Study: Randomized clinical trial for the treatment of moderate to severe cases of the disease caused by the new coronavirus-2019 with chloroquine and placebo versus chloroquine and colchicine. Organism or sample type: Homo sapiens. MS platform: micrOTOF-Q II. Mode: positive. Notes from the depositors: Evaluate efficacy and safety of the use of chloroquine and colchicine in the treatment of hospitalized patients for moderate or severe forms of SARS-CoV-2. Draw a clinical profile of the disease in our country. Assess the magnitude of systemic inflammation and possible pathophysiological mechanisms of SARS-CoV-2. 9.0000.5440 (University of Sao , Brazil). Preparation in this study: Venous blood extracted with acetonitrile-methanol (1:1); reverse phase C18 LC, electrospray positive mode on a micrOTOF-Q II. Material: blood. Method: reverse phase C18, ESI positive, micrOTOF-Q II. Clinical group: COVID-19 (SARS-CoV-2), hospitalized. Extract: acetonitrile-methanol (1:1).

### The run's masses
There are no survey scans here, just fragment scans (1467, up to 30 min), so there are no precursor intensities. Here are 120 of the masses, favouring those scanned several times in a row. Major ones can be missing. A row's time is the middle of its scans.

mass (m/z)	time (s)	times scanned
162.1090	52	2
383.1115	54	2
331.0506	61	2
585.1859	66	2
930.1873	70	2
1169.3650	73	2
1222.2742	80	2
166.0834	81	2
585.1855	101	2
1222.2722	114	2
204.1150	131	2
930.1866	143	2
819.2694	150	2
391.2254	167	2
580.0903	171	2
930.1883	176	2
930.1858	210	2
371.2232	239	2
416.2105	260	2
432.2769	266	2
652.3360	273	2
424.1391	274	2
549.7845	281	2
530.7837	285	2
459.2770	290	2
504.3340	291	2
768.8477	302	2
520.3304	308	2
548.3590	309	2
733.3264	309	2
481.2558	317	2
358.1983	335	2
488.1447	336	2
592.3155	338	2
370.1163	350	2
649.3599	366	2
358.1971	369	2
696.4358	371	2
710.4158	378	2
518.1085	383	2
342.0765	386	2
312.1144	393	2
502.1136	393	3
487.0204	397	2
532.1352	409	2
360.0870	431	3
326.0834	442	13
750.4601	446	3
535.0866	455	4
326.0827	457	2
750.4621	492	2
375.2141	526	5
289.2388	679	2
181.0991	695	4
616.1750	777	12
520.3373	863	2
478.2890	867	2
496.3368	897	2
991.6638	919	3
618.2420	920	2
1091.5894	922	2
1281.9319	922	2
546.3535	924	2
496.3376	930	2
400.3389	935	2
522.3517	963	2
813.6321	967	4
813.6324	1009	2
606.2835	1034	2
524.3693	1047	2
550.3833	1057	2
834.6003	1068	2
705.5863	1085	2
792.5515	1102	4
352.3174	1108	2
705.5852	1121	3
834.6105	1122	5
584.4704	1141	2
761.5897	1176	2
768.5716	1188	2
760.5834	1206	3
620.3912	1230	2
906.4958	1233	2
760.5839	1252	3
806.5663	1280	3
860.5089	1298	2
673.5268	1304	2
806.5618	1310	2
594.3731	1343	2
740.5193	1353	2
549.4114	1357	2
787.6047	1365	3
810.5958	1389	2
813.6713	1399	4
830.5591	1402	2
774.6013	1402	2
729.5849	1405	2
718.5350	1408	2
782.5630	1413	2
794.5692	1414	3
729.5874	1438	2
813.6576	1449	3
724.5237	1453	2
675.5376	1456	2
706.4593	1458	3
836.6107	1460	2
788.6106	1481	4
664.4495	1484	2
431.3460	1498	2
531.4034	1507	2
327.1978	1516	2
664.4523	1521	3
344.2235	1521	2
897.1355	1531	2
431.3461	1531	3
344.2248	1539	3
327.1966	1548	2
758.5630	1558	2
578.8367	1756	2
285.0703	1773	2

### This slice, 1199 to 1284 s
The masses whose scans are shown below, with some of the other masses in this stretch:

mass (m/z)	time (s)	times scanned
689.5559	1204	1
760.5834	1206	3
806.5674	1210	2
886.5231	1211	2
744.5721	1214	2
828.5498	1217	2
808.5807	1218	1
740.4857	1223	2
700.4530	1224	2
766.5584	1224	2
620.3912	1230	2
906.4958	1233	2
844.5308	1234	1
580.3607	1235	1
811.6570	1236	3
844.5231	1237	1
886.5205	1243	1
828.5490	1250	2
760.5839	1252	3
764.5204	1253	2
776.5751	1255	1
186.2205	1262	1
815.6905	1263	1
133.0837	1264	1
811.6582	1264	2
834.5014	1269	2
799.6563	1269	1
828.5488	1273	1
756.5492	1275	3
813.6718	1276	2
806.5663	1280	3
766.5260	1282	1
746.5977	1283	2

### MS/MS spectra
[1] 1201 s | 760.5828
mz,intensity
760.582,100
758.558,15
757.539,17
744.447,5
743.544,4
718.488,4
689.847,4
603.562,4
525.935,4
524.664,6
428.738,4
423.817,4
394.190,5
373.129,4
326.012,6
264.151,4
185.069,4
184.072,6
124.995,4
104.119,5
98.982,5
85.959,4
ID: Best ion formula, uncertain: C42H83NO8P+.

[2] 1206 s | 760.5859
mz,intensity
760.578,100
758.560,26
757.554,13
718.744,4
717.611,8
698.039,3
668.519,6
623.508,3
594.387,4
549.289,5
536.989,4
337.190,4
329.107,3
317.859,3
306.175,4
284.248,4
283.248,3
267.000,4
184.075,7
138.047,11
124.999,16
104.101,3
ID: Best ion formula, uncertain: C42H83NO8P+. A better scan would help confirm this.

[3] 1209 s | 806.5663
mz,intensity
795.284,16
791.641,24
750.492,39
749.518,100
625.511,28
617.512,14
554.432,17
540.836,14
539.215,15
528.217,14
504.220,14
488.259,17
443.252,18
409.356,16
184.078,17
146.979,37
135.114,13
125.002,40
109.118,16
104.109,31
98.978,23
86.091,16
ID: Best ion formula, uncertain: C46H81NO8P+.

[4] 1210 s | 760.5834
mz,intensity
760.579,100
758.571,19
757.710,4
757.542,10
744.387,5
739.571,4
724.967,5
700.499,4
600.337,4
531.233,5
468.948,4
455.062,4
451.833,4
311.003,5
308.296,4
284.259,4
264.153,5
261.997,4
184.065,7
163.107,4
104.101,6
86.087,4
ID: Best ion formula, uncertain: C42H83NO8P+.

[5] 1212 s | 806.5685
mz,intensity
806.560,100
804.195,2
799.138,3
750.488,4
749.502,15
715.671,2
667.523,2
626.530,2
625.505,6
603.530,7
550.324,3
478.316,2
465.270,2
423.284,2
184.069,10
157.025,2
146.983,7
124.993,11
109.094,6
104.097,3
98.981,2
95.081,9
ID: A weak lead: PC 38:6, C46H80NO8P, [M+H]+.

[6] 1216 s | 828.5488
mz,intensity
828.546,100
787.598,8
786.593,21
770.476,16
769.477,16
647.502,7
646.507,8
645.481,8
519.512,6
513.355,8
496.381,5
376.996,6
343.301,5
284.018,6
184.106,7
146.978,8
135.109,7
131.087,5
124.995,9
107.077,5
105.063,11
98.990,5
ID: Ion formula C46H80NNaO8P+; adduct and structure open. This ion alone may not settle the call.

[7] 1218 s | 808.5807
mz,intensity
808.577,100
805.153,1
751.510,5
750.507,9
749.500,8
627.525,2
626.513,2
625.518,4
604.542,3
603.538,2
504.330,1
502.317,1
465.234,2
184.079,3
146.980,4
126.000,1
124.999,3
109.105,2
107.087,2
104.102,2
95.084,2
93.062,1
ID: C44H84NNaO8P+; most likely C44H84NO8P as [M+Na]+. No structure assigned. Class: Glycerophospholipids.
Assigned peaks:
  146.980: C2H5NaO4P+
  465.234: C23H39NaO6P+
  603.538: C39H71O4+
  749.500: C41H75NaO8P+
  750.507: C40H74NNaO8P+
  808.577: C44H84NNaO8P+ (precursor)

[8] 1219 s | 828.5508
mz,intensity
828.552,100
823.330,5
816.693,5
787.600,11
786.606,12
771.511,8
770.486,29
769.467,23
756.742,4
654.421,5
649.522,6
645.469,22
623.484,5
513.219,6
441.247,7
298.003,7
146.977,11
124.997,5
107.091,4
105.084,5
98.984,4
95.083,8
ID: Ion formula C46H80NNaO8P+; adduct and structure open. This ion alone may not settle the call.

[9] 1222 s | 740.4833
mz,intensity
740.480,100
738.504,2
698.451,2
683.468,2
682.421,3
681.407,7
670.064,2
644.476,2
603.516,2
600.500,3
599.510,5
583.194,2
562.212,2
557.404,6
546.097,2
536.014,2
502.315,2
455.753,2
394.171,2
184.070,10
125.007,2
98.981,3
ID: Neutral losses: C3H9N to 681.407. No formula scored well. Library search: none.

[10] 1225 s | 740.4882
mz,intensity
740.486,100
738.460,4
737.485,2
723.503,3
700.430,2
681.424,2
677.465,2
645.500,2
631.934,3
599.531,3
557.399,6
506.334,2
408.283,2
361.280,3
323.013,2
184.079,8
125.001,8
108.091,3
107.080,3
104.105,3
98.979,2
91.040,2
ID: Small ions: 107.080 C3H11N2O2+, 104.105 C5H14NO+. Often a marker: 104.105 (choline); isomers are possible. No formula scored well. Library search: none.

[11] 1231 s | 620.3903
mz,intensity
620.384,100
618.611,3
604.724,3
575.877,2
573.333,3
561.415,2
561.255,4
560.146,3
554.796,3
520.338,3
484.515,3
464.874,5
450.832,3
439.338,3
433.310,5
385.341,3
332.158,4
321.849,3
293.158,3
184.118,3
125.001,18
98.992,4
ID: Best ion formula, uncertain: C31H59NO9P+.

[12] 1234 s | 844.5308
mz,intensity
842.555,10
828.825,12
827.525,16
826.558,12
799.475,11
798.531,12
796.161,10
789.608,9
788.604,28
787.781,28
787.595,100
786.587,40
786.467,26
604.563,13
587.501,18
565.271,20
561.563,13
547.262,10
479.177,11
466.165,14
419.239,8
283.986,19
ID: Neutral losses: C2H7N to 799.475, CH2O2 to 798.531. No formula scored well. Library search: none.

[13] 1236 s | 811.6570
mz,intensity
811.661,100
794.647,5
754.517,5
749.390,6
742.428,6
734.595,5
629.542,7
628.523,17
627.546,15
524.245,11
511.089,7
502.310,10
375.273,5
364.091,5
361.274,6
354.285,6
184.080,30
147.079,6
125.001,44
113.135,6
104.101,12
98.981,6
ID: Best ion formula, uncertain: C47H92N2O6P+. A better scan would help confirm this.

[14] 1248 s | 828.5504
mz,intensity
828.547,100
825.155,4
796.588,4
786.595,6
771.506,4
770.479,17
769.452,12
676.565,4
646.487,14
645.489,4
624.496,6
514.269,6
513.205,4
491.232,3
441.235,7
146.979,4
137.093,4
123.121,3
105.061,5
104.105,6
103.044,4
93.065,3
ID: A weak lead: PC O-38:7;O, C46H80NO8P, [M+Na]+. A better scan would help confirm this.
Assigned peaks:
  104.105: C5H14NO+
  137.093: C7H14NaO+
  514.269: C27H42NNaO5P+
  646.487: C37H70NNaO4P+
  828.547: C46H80NNaO8P+ (precursor)

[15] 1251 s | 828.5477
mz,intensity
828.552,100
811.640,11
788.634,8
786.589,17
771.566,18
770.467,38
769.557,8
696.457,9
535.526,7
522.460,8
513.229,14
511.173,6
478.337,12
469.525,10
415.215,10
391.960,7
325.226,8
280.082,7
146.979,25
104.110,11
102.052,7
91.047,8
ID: Best ion formula, uncertain: C46H80NNaO8P+. A better scan would help confirm this.

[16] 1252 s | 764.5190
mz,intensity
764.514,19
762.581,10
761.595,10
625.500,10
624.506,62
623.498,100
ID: [M+H]+ of PE 38:6, C43H74NO8P (rule-based lipid annotation).
Assigned peaks:
  624.506: C37H71NO4P+
  764.514: C43H75NO8P+ (precursor)

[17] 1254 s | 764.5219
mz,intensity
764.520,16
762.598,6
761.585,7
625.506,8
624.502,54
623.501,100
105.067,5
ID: PE 38:6, C43H74NO8P, [M+H]+; phosphatidylethanolamine by its class-specific fragments.
Assigned peaks:
  623.501: C41H67O4+
  764.520: C43H75NO8P+ (precursor)

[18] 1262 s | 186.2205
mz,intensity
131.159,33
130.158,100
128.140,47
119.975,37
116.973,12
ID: Ion formula C12H28N+; adduct and structure open. Some main peaks are unassigned, so the spectrum may be mixed.

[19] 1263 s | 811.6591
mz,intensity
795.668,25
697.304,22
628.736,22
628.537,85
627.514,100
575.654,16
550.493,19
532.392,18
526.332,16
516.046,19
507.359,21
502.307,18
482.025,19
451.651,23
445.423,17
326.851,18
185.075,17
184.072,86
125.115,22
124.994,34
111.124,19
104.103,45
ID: Best ion formula, uncertain: C47H92N2O6P+. A better scan would help confirm this.

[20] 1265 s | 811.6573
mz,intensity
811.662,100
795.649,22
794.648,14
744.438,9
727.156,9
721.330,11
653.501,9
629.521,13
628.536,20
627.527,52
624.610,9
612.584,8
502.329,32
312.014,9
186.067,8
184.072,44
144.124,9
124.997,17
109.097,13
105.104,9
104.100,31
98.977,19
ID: Best ion formula, uncertain: C47H92N2O6P+. A better scan would help confirm this.

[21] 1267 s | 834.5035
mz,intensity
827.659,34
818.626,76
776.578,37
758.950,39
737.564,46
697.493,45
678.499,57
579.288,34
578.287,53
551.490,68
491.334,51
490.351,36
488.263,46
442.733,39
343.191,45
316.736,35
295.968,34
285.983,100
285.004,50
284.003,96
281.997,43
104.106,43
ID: Small ions: 104.106 C5H14NO+. Often a marker: 104.106 (choline); isomers are possible. No formula scored well. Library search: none.

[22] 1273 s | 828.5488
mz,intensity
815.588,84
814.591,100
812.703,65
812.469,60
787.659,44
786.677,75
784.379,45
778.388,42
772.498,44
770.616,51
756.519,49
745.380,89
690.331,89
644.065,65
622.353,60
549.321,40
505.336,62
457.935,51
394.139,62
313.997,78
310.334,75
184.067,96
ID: Best ion formula, uncertain: C46H80NNaO8P+. This ion alone may not settle the call. Some main peaks are unassigned, so the spectrum may be mixed.

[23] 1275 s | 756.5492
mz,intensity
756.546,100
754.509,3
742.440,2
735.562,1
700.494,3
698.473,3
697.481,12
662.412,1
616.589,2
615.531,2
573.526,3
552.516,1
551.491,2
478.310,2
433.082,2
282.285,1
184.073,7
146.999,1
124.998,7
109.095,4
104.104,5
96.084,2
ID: Best ion formula, uncertain: C42H79NO8P+.

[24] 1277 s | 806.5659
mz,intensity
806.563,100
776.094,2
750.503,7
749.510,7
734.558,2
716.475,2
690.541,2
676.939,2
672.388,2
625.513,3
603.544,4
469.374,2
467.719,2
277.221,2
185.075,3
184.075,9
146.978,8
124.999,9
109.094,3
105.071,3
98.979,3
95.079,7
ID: Probably PC O-38:7;O, C46H80NO8P, as [M+H]+.
Assigned peaks:
  105.071: C8H9+
  124.999: C2H6O4P+
  184.075: C12H10NO+
  749.510: C43H74O8P+
  750.503: C42H73NO8P+
  806.563: C46H81NO8P+ (precursor)

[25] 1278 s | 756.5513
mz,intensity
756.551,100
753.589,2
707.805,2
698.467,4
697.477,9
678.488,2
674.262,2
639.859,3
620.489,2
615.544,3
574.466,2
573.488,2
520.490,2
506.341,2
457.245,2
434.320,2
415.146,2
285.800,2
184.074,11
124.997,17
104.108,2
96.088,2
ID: Best ion formula, uncertain: C42H79NO8P+.

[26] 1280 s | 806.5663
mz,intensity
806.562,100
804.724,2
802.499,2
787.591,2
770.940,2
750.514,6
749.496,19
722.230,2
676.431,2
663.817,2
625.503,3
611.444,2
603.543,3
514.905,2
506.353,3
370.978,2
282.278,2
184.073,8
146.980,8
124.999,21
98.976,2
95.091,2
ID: C46H81NO8P+; most likely C46H80NO8P as [M+H]+. No structure assigned. Class: Glycerophospholipids.
Assigned peaks:
  124.999: C2H6O4P+
  184.073: C5H15NO4P+
  282.278: C18H36NO+
  676.431: C38H63NO7P+
  806.562: C46H81NO8P+ (precursor)

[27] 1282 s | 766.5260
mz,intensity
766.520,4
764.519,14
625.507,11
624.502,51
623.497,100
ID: Best ion formula, uncertain: C43H75NO8P+. The selected precursor is its M+2 isotope peak.

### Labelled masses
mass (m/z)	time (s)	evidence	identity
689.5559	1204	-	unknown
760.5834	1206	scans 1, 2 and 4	tentatively C42H83NO8P+
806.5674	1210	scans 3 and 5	tentatively PC 38:6, C46H80NO8P [M+H]+
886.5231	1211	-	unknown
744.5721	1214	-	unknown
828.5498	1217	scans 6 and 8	probably C46H80NNaO8P+
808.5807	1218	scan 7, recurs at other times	probably C44H84NO8P [M+Na]+ (perhaps background, or a peak's tail)
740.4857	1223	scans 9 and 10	unknown
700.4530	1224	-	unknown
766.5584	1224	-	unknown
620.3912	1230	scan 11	tentatively C31H59NO9P+
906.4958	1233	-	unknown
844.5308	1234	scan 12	unknown
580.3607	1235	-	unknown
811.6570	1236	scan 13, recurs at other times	tentatively C47H92N2O6P+ (perhaps background, or a peak's tail)
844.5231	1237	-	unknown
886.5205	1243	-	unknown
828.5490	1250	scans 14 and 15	tentatively PC O-38:7;O, C46H80NO8P [M+Na]+
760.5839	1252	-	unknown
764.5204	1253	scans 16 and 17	PE 38:6, C43H74NO8P [M+H]+
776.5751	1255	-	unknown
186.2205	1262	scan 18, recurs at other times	probably C12H28N+ (the spectrum may be mixed) (perhaps background, or a peak's tail)
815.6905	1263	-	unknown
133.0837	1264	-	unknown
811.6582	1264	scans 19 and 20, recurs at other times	tentatively C47H92N2O6P+ (perhaps background, or a peak's tail)
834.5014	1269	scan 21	unknown
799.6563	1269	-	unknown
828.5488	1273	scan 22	tentatively C46H80NNaO8P+ (the spectrum may be mixed)
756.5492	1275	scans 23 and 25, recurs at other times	tentatively C42H79NO8P+ (perhaps background, or a peak's tail)
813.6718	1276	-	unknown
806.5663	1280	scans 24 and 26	likely PC O-38:7;O, C46H80NO8P [M+H]+
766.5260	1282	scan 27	perhaps an isotope peak of C43H75NO8P+
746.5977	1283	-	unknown